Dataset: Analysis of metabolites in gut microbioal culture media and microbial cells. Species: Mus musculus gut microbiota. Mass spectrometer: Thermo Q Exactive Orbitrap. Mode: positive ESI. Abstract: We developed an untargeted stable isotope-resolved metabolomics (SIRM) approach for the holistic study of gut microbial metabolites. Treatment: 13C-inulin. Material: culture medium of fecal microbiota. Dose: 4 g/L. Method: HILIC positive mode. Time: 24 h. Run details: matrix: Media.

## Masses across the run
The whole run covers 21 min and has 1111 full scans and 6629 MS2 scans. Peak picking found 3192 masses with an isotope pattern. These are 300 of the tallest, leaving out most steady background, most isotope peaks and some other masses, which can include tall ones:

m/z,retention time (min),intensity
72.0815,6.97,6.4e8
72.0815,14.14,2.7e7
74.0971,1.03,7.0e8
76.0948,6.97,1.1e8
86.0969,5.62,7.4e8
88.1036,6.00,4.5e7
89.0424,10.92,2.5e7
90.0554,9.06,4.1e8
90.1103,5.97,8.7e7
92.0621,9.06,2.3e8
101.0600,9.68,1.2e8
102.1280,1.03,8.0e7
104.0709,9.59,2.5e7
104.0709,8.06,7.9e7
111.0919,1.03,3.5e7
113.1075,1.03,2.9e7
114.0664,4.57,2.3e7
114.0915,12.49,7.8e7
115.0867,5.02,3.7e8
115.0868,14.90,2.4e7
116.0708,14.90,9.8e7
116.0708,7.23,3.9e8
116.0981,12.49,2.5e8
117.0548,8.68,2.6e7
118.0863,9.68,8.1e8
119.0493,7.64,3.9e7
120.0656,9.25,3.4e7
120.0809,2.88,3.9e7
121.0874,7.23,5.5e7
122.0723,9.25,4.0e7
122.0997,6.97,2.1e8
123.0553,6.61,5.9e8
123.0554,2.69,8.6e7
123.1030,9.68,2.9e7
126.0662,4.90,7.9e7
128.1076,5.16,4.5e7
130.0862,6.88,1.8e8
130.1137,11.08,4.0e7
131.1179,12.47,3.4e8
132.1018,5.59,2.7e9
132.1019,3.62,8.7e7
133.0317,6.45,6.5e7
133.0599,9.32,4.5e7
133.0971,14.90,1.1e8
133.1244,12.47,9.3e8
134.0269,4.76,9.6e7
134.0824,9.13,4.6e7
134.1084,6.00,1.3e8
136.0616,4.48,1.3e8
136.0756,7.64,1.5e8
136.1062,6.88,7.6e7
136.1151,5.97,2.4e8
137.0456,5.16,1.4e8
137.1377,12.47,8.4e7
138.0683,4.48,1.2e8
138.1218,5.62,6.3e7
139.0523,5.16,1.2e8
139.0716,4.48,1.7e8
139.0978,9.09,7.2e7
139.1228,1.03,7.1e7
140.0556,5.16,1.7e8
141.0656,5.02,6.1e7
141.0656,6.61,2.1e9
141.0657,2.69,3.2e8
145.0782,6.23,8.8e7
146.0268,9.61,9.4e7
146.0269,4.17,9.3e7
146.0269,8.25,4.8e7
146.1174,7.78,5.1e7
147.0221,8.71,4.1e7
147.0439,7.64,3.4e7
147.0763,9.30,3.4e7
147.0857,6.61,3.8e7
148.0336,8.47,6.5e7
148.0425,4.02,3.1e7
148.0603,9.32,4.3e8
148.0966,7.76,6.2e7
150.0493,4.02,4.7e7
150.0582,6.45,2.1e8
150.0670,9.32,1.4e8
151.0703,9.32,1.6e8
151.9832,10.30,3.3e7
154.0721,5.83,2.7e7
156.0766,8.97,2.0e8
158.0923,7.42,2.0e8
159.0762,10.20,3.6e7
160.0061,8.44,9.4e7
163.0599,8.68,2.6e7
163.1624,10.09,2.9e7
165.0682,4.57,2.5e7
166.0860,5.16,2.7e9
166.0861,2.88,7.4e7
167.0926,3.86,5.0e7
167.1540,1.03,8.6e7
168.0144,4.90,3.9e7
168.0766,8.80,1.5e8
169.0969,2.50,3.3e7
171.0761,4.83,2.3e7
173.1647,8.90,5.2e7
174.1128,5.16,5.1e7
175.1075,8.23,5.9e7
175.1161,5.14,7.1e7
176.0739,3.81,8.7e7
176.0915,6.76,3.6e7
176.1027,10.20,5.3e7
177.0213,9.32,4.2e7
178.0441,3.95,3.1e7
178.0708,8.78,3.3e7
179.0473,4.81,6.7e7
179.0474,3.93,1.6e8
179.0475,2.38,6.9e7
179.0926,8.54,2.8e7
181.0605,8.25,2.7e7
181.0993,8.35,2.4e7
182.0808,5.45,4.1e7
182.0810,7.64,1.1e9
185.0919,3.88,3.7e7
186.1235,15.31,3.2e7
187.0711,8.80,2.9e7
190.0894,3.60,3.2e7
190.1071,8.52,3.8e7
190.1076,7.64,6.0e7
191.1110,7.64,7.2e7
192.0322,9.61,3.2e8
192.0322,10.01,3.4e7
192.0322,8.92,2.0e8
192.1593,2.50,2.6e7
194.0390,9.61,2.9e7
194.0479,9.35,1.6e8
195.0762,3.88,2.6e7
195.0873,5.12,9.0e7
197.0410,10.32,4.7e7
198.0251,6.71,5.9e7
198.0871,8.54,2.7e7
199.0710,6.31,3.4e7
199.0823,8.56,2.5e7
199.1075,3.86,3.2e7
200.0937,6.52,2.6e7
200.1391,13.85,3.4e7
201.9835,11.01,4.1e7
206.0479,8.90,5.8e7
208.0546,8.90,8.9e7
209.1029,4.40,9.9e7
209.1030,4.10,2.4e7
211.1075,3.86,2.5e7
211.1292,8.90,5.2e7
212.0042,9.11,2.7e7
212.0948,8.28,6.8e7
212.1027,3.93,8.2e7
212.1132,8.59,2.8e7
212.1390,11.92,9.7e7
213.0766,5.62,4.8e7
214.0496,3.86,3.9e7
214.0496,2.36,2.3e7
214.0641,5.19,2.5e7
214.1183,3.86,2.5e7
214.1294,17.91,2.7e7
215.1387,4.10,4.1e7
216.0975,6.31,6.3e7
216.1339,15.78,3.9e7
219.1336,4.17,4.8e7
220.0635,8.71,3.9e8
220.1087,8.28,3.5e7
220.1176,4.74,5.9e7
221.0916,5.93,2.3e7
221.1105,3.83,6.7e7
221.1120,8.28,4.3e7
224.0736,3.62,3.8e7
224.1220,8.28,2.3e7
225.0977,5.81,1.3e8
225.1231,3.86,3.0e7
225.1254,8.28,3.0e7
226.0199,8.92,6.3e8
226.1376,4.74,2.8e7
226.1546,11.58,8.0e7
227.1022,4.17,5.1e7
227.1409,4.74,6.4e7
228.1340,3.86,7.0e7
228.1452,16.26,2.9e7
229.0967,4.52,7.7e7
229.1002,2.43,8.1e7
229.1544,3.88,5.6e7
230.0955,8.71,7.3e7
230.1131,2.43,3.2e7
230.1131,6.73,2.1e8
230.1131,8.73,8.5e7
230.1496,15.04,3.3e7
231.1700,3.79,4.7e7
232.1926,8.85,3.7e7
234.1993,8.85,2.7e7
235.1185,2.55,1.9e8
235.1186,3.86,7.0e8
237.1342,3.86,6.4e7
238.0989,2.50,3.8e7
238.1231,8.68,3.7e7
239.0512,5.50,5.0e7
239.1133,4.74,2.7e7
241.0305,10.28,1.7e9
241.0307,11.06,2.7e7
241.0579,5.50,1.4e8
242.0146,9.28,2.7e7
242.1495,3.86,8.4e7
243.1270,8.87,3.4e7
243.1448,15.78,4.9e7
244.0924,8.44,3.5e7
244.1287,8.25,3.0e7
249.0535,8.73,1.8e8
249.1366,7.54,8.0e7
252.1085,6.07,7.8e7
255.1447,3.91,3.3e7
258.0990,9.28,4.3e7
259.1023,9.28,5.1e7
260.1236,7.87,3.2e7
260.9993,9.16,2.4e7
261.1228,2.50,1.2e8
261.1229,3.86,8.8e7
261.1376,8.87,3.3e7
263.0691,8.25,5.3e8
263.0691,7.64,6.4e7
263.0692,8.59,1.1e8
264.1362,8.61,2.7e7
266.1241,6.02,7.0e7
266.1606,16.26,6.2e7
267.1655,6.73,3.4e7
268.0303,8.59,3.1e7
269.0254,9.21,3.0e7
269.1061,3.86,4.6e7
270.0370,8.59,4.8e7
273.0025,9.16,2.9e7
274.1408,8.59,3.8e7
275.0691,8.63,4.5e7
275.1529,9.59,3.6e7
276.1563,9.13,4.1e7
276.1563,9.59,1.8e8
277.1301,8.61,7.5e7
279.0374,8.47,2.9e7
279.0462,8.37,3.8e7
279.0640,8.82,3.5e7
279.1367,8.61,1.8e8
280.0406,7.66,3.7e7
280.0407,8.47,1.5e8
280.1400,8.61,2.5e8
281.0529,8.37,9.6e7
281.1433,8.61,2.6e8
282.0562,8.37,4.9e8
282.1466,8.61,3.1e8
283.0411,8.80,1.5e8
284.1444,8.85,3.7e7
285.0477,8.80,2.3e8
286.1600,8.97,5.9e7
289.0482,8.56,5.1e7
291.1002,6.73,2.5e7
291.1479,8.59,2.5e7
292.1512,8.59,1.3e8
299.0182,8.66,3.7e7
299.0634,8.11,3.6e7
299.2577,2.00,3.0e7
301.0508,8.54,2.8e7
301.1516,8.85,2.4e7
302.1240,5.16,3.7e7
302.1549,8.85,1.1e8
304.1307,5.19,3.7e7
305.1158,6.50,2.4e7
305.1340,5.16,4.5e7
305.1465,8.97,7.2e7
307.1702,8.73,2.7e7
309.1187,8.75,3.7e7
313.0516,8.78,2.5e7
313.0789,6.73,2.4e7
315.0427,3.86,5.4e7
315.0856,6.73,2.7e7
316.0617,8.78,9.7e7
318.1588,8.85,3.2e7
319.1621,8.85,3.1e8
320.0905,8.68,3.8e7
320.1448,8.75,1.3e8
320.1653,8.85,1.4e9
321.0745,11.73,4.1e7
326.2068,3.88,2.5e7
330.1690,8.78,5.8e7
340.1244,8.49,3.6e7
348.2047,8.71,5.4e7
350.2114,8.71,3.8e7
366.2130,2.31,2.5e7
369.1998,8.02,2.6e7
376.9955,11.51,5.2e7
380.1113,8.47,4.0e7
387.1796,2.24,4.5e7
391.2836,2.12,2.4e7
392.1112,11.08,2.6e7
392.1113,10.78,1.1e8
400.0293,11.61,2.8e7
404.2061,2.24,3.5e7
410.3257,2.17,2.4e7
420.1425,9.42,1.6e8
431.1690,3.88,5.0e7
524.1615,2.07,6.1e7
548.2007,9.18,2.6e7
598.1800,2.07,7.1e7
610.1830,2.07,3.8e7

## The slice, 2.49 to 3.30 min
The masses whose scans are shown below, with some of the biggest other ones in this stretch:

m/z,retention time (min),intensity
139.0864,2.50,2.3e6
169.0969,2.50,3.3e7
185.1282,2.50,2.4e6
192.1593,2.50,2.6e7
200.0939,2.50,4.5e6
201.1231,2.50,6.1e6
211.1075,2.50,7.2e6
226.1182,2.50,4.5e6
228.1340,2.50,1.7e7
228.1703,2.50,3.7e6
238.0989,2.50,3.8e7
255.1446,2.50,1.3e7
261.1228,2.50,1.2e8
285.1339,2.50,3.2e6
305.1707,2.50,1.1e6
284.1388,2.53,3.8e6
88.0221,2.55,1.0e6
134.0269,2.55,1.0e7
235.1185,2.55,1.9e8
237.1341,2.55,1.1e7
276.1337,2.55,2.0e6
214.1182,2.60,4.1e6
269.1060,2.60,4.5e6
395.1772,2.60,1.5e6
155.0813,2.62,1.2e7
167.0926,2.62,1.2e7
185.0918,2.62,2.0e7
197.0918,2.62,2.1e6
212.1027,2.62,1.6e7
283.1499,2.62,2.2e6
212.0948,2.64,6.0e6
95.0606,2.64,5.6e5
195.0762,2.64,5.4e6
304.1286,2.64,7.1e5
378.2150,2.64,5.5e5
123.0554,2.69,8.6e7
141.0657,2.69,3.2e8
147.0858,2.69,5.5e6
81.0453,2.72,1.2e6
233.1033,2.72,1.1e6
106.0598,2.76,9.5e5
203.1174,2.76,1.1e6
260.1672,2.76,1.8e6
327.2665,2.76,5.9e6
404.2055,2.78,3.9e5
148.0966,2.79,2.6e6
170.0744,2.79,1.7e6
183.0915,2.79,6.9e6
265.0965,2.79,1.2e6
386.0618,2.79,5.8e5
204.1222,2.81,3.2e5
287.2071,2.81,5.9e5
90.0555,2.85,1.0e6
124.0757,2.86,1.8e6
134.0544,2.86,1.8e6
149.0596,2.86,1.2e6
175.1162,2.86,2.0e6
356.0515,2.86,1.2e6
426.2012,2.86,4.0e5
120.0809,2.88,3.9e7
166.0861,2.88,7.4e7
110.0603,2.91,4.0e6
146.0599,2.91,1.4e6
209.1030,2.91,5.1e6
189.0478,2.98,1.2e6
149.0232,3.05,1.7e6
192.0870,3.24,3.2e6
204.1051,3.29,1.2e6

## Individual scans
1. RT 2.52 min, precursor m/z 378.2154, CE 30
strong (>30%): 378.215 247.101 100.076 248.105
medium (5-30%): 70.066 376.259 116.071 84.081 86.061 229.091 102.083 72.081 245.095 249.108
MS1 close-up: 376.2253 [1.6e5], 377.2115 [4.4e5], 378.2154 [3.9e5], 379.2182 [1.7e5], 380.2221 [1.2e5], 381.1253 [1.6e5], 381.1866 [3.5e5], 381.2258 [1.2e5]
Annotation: Small ions: 116.071 C5H10NO2+, 100.076 C5H10NO+, 86.061 C4H8NO+, 84.081 C5H10N+, 72.081 C4H10N+, 70.066 C4H8N+. Possible markers: 84.081 (lysine or pipecolate immonium), 70.066 (proline immonium). Formula: undetermined. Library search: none.

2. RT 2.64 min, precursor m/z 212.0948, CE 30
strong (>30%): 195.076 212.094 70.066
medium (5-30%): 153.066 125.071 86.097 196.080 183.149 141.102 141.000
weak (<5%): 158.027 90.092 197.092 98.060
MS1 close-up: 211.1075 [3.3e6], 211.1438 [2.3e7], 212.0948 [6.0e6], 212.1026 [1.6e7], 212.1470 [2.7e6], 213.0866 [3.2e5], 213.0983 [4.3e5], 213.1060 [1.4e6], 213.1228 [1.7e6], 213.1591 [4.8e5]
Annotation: Best ion formula, uncertain: C7H18NO4S+. The call may need more than this one scan. The spectrum may be mixed.

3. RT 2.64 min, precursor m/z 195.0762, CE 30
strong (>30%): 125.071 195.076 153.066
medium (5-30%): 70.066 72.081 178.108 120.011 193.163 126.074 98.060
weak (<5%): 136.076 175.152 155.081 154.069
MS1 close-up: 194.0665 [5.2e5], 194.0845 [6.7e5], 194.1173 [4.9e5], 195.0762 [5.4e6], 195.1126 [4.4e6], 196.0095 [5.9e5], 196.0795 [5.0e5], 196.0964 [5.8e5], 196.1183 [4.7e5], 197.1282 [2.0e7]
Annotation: Ion formula C9H11N2O3+; adduct and structure open. Estimated probability 1.00.
Possible structures for C9H12N2O4 [M+H-H2O]+ (probability):
- O=C(O)CC1NC(=O)C2CCCN2C1=O (0.42)
- something else (0.58)
Fragment ions:
- 70.066 C4H8N+
- 98.060 C5H8NO+ loss of C4H3NO2
- 125.071 C6H9N2O+ loss of C3H2O2
- 136.076 C8H10NO+ loss of CHNO2
- 153.066 C7H9N2O2+ loss of C2H2O
- 195.076 precursor

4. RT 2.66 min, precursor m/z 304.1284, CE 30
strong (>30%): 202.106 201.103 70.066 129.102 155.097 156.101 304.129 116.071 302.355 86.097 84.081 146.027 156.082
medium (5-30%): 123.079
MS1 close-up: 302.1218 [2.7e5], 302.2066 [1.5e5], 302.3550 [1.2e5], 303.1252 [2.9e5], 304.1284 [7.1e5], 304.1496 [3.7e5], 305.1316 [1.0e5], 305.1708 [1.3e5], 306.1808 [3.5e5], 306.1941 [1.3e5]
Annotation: Best ion formula, uncertain: C15H18N3O4+. The call may need more than this one scan. Estimated probability 0.53.
Possible structures for C15H17N3O4 [M+H]+ (probability):
- indol-3-ylacetylglutamine, NC(=O)CCC(NC(=O)Cc1c[nH]c2ccccc12)C(=O)O (0.32)
- something else (0.68)
Fragment ions:
- 70.066 C4H8N+
- 84.081 C5H10N+
- 86.097 C5H12N+
- 116.071 C5H10NO2+
- 123.079 C6H9N3+•
- 129.102 C6H13N2O+
- 156.082 C11H10N+
- 201.103 C12H13N2O+
- 304.129 precursor

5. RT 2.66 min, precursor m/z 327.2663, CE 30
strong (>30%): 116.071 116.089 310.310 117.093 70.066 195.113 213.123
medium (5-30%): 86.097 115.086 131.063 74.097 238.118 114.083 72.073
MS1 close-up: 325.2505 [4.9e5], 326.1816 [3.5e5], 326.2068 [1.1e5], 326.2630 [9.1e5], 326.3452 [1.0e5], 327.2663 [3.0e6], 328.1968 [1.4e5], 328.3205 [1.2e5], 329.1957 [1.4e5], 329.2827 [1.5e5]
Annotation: Small ions: 116.071 C5H10NO2+, 86.097 C5H12N+. Possible markers: 86.097 (leucine or isoleucine immonium). Formula: undetermined. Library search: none.

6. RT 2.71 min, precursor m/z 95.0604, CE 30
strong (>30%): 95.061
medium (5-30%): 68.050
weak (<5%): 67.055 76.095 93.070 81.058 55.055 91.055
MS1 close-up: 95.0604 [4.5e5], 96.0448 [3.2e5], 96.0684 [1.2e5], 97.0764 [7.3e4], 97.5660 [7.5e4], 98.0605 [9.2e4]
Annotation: Ion C5H7N2+, likely [M+H]+ of C5H6N2; structure open. Estimated probability 0.90.
Possible structures for C5H6N2 [M+H]+ (probability):
- 2-methylpyrazine, Cc1cnccn1 (0.20)
- something else (0.80)
Fragment ions:
- 55.055 C4H7+ loss of CN2
- 68.050 C4H6N+ loss of HCN
- 95.061 precursor

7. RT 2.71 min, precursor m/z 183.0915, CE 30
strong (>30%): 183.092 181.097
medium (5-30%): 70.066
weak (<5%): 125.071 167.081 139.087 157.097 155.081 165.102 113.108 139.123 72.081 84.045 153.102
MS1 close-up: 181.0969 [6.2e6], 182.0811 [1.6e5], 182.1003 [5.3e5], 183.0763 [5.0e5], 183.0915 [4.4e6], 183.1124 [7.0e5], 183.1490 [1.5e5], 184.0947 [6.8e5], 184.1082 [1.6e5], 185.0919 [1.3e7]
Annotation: Best ion formula, uncertain: C12H11N2+. The call may need more than this one scan.

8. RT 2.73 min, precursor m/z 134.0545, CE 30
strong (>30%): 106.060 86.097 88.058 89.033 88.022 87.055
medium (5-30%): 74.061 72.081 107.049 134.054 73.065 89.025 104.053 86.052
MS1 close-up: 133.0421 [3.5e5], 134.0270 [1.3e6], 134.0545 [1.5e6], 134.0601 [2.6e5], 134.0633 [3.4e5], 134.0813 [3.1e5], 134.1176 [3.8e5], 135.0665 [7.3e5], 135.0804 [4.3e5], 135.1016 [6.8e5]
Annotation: Mass differences fit CO to 106.060, CH3NO to 89.033. Small ions: 87.055 C3H7N2O+. Formula: undetermined. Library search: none. The spectrum may be mixed.

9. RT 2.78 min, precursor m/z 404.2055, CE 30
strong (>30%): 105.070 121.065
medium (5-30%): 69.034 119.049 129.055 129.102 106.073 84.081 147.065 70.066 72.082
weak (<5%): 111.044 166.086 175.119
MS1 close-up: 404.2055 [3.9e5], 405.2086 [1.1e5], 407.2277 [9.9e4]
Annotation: Ion C22H30NO6+, likely [M+NH4]+ of C22H26O6; structure open. Estimated probability 0.94.
Possible structures for C22H26O6 [M+NH4]+ (probability):
- Cc1ccc(C2OC3COC(c4ccc(C)cc4)OC3C(C(O)CO)O2)cc1 (0.47)
- Cc1ccc(C2OCC(C(O)C(O)C3COC(c4ccc(C)cc4)O3)O2)cc1 (0.09)
- Cc1ccccc1C1OC2COC(c3ccccc3C)OC2C(C(O)CO)O1 (0.04)
- Cc1ccc(C2OCC(C3OC(c4ccc(C)cc4)OC3C(O)CO)O2)cc1 (0.03)
- something else (0.37)
Fragment ions:
- 69.034 C4H5O+
- 105.070 C8H9+
- 111.044 C6H7O2+
- 119.049 C8H7O+
- 121.065 C8H9O+
- 129.055 C6H9O3+
- 147.065 C6H11O4+
- 166.086 C9H12NO2+

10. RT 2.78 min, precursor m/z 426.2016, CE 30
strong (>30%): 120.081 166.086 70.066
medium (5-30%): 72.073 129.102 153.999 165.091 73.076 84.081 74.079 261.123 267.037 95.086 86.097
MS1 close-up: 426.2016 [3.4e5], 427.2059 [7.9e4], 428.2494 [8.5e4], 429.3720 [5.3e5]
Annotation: Best ion formula, uncertain: C23H28N3O5+. The call may need more than this one scan. Estimated probability 0.79.
Possible structures for C23H27N3O5 [M+H]+ (probability):
- Phe-Tyr-Pro, NC(Cc1ccccc1)C(=O)NC(Cc1ccc(O)cc1)C(=O)N1CCCC1C(=O)O (0.53)
- something else (0.47)
Fragment ions:
- 70.066 C4H8N+
- 73.076 C3H9N2+
- 84.081 C5H10N+
- 86.097 C5H12N+
- 95.086 C7H11+
- 120.081 C8H10N+
- 129.102 C6H13N2O+
- 165.091 C10H13O2+
- 166.086 C9H12NO2+
- 261.123 C14H17N2O3+

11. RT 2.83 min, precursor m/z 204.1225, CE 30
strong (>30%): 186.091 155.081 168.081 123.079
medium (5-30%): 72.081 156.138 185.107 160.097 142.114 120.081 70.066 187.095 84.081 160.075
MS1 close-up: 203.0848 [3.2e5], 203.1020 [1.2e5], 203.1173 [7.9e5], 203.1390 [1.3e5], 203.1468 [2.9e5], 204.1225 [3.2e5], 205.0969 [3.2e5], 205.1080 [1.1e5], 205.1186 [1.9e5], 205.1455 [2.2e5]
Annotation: Best ion formula, uncertain: C9H18NO4+. Some main peaks are unassigned, so the spectrum may be mixed.

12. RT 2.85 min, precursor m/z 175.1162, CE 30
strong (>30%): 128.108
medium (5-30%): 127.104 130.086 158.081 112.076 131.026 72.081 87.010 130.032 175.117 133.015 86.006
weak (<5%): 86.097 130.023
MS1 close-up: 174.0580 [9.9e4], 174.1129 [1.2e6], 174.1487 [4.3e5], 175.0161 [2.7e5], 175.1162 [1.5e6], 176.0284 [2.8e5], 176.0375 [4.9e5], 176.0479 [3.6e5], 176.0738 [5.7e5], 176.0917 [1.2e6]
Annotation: Formula: undetermined. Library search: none.

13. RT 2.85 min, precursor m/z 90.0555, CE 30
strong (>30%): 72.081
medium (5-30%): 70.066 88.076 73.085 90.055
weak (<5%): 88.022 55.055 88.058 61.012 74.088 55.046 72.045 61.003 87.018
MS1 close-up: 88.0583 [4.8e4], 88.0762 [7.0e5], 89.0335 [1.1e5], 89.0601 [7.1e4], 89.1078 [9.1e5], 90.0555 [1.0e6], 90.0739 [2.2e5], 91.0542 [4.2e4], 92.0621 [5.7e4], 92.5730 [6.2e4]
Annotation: Formula: undetermined. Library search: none.

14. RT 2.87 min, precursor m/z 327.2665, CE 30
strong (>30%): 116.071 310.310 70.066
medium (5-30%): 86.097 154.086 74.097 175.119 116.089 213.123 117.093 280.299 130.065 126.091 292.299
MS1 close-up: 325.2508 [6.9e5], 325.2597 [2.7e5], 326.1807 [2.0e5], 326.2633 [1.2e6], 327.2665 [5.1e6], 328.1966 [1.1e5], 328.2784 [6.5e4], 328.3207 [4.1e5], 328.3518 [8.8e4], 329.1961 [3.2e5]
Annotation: Small ions: 126.091 C7H12NO+, 116.071 C5H10NO2+, 86.097 C5H12N+, 74.097 C4H12N+, 70.066 C4H8N+. Possible markers: 86.097 (leucine or isoleucine immonium), 70.066 (proline immonium). Formula: undetermined. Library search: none.

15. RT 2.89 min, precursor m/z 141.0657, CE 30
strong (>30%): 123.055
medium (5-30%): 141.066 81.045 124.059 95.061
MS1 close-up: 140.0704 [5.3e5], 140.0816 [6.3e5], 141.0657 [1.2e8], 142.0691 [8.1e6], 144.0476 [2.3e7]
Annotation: Tentatively imidazole propionate, O=C(O)CCc1c[nH]cn1 (C6H8N2O2, [M+H]+). Estimated probability 0.53. Likely class: Azoles.
Possible structures for C6H8N2O2 [M+H]+ (probability):
- imidazole propionate, O=C(O)CCc1c[nH]cn1 (0.53)
- 2-(1,2-dihydropyrazin-2-yl)acetic acid, O=C(O)CC1C=NC=CN1 (0.05)
- something else (0.42)
Fragment ions:
- 81.045 C4H5N2+ loss of C2H4O2
- 95.061 C5H7N2+ loss of CH2O2
- 123.055 C6H7N2O+ loss of H2O
- 141.066 precursor

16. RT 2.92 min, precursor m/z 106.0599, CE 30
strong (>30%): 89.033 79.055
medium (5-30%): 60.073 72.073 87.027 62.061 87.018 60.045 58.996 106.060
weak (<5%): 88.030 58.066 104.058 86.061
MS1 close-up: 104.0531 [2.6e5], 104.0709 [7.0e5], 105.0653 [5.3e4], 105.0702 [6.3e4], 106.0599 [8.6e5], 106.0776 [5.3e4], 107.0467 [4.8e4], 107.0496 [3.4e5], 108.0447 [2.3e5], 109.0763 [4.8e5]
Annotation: Mass differences fit NH3 to 89.033, H2S to 72.073. Formula: undetermined. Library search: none.

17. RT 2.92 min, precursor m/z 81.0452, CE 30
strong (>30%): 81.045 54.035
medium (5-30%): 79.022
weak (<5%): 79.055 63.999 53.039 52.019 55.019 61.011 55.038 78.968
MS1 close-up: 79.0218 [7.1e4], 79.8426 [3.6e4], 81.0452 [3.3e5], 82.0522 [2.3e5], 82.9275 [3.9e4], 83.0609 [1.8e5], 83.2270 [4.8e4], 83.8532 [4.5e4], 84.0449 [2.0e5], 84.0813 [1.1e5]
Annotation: Appears at about the same time as scan 15, whose fragments include this mass, so it may be a piece formed before the scan. From this scan alone: Mass differences fit HCN to 54.035. Formula: undetermined. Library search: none.

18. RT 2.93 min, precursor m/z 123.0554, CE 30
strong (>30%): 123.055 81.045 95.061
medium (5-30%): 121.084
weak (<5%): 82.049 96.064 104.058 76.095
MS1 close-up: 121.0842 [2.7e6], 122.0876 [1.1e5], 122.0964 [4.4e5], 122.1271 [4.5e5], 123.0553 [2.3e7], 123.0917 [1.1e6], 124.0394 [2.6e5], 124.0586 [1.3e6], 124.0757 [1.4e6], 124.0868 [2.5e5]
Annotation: Comes out with scan 15, and together they fit one molecule, C6H8N2O2, as [M+H]+ there and [M+H-H2O]+ here. That would make the ion C6H7N2O+.
Fragment ions:
- 81.045 C4H5N2+ loss of C2H2O
- 95.061 C5H7N2+ loss of CO
- 123.055 precursor

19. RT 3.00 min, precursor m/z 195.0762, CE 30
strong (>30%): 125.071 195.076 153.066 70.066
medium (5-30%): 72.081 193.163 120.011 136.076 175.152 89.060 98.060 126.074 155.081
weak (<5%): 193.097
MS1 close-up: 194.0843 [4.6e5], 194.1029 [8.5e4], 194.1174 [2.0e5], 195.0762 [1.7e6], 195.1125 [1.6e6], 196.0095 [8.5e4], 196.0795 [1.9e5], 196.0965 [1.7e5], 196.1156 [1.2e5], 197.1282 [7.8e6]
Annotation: Ion formula C9H11N2O3+; adduct and structure open. Estimated probability 1.00.
Possible structures for C9H12N2O4 [M+H-H2O]+ (probability):
- O=C(O)CC1NC(=O)C2CCCN2C1=O (0.41)
- something else (0.59)
Fragment ions:
- 70.066 C4H8N+
- 98.060 C5H8NO+ loss of C4H3NO2
- 125.071 C6H9N2O+ loss of C3H2O2
- 136.076 C8H10NO+ loss of CHNO2
- 153.066 C7H9N2O2+ loss of C2H2O
- 195.076 precursor

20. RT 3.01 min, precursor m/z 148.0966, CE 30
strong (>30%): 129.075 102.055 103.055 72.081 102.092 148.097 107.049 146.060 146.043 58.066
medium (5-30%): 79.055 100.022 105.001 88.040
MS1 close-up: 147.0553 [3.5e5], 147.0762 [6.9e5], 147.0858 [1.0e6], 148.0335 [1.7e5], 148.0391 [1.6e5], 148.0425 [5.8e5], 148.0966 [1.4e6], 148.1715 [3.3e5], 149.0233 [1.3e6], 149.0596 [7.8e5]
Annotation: Ion formula C6H14NO3+; adduct and structure open.

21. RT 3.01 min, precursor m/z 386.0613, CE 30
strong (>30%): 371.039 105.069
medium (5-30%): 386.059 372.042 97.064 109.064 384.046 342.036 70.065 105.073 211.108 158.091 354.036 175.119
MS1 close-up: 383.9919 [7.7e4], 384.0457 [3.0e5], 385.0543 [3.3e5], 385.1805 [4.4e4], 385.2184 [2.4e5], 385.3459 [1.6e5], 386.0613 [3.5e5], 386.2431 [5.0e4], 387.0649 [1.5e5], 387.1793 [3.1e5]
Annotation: Small ions: 70.065 C4H8N+. Formula: undetermined. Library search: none.

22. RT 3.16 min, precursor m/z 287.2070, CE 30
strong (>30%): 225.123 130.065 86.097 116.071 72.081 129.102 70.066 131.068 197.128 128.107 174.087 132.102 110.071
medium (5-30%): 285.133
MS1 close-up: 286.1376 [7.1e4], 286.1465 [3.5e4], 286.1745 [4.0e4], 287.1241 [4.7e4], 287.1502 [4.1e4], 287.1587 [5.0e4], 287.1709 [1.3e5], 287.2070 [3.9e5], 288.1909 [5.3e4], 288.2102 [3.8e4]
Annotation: Best ion formula, uncertain: C13H27N4O3+. The call may need more than this one scan. Estimated probability 0.70.
Fragment ions:
- 70.066 C4H8N+
- 72.081 C4H10N+
- 86.097 C5H12N+
- 110.071 C5H8N3+
- 116.071 C5H10NO2+
- 128.107 C7H14NO+
- 129.102 C6H13N2O+
- 130.065 C9H8N+
- 132.102 C6H14NO2+
- 174.087 C6H12N3O3+
- 197.128 C10H17N2O2+ loss of C3H10N2O

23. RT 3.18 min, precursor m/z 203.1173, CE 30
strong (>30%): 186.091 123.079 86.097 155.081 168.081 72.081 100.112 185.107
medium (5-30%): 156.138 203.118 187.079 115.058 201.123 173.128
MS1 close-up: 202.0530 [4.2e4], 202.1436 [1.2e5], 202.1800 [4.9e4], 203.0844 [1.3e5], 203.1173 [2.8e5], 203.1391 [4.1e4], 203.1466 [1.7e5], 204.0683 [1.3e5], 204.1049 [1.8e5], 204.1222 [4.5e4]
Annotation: Best ion formula, uncertain: C12H15N2O+. The call may need more than this one scan. The spectrum may be mixed.

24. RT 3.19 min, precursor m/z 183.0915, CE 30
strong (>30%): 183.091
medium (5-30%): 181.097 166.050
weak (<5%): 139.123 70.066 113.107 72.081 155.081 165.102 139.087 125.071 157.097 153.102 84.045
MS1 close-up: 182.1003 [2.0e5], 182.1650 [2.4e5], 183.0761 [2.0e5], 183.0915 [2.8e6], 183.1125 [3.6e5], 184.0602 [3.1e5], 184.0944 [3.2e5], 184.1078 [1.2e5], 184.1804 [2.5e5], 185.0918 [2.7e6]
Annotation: Small ions: 72.081 C4H10N+. Formula: undetermined. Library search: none.

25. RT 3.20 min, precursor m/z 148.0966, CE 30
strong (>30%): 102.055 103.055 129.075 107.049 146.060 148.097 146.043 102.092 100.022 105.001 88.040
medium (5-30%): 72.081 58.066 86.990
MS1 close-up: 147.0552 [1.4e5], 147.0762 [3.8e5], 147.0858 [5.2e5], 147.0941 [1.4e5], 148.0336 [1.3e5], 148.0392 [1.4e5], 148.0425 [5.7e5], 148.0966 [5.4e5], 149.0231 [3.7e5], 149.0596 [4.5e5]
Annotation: Ion formula C6H14NO3+; adduct and structure open. Some main peaks are unassigned, so the spectrum may be mixed. The spectrum may be mixed.

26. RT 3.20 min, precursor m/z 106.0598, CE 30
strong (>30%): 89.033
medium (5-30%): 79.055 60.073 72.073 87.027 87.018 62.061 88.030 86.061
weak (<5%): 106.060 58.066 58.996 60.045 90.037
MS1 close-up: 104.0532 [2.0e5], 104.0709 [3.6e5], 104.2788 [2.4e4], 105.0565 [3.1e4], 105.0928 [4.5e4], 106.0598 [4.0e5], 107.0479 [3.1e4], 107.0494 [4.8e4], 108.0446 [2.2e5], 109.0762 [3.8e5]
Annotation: Mass differences fit NH3 to 89.033, H2S to 72.073. Formula: undetermined. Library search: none.

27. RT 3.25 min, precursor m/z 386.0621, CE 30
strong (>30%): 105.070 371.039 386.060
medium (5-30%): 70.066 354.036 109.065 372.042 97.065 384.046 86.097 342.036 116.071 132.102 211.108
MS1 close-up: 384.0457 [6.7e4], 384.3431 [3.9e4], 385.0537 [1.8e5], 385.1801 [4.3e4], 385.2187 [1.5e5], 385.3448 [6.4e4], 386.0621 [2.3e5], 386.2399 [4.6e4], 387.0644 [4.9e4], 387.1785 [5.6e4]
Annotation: Mass differences fit CH4O to 354.036. Small ions: 132.102 C6H14NO2+, 116.071 C5H10NO2+, 109.065 C7H9O+, 105.070 C8H9+, 97.065 C6H9O+, 86.097 C5H12N+, 70.066 C4H8N+. Possible markers: 70.066 (proline immonium). Formula candidates: C18H16N3O3S2+ 0.42; C17H12N3O8+ 0.16. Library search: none.

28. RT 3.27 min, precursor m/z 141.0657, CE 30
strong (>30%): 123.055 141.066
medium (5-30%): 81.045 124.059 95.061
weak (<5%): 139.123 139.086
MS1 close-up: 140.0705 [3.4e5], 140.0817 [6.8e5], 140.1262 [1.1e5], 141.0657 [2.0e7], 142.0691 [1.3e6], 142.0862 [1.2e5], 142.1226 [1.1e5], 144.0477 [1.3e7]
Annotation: Tentatively imidazole propionate, O=C(O)CCc1c[nH]cn1 (C6H8N2O2, [M+H]+). Estimated probability 0.53. Likely class: Azoles.
Possible structures for C6H8N2O2 [M+H]+ (probability):
- imidazole propionate, O=C(O)CCc1c[nH]cn1 (0.53)
- 2-(1,2-dihydropyrazin-2-yl)acetic acid, O=C(O)CC1C=NC=CN1 (0.05)
- something else (0.42)
Fragment ions:
- 81.045 C4H5N2+ loss of C2H4O2
- 95.061 C5H7N2+ loss of CH2O2
- 123.055 C6H7N2O+ loss of H2O
- 141.066 precursor

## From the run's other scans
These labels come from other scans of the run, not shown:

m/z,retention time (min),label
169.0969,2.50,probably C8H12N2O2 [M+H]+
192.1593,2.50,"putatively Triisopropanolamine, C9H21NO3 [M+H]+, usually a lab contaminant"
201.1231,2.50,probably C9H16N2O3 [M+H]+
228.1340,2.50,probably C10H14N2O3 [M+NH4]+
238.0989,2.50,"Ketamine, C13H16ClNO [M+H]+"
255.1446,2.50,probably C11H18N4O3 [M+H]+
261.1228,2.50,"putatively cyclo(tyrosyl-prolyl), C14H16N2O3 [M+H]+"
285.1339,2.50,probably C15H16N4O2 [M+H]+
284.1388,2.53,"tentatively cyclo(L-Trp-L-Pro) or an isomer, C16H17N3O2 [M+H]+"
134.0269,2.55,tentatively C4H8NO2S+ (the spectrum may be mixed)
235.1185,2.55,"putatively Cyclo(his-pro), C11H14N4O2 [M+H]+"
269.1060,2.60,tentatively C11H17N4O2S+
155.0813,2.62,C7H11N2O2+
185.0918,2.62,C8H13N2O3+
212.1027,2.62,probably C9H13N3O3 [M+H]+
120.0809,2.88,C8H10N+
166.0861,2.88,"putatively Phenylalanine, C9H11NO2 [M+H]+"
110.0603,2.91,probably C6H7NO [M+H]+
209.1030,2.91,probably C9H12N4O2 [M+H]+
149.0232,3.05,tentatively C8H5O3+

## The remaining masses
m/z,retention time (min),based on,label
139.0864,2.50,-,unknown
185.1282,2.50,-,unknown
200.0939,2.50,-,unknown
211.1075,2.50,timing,probably [M+H]+ of the molecule that gives 228.1340 (C10H14N2O3)
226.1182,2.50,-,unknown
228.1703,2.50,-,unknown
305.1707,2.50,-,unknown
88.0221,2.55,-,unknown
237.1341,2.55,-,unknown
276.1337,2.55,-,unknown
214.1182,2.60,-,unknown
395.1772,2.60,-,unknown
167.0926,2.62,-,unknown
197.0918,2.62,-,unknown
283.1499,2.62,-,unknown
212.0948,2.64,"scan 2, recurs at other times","tentatively C7H18NO4S+ (the spectrum may be mixed) (perhaps background, or a peak's tail)"
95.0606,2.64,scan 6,probably C5H6N2 [M+H]+
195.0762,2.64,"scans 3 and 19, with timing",probably [M+H-NH3]+ of the molecule that gives 212.1027 (C9H13N3O3)
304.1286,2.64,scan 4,tentatively C15H18N3O4+
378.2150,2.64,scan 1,unknown
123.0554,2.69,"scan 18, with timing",probably [M+H-H2O]+ of the molecule that gives 141.0657 (tentatively imidazole propionate)
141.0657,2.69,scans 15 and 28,"tentatively imidazole propionate, C6H8N2O2 [M+H]+"
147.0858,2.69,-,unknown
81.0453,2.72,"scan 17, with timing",probably an in-source fragment of the molecule that gives 141.0657 (tentatively imidazole propionate)
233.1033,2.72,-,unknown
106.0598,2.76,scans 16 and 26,unknown
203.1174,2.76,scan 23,tentatively C12H15N2O+ (the spectrum may be mixed)
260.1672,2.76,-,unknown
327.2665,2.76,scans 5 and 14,unknown
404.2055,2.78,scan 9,probably C22H26O6 [M+NH4]+
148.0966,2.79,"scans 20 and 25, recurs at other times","probably C6H14NO3+ (perhaps background, or a peak's tail)"
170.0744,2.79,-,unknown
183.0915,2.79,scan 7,tentatively C12H11N2+
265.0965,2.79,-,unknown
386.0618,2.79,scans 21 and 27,unknown
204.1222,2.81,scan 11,tentatively C9H18NO4+ (the spectrum may be mixed)
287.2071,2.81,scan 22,tentatively C13H27N4O3+
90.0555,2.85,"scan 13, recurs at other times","unknown (perhaps background, or a peak's tail)"
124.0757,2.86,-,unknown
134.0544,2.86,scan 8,unknown
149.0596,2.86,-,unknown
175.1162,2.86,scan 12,unknown
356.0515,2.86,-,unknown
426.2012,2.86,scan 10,tentatively C23H28N3O5+
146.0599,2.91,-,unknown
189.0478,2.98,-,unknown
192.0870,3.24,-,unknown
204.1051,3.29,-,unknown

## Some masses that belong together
- At 2.50 min, 2 masses probably come from one molecule, C10H14N2O3: 228.1340 [M+NH4]+ and 211.1075 [M+H]+.
- At 2.62 min, 2 masses probably come from one molecule, C9H13N3O3: 212.1027 [M+H]+ and 195.0762 [M+H-NH3]+.
- At 2.69 min, 3 masses probably come from one molecule, tentatively imidazole propionate (C6H8N2O2): 141.0657 [M+H]+, 123.0554 [M+H-H2O]+ and 81.0453 fragment.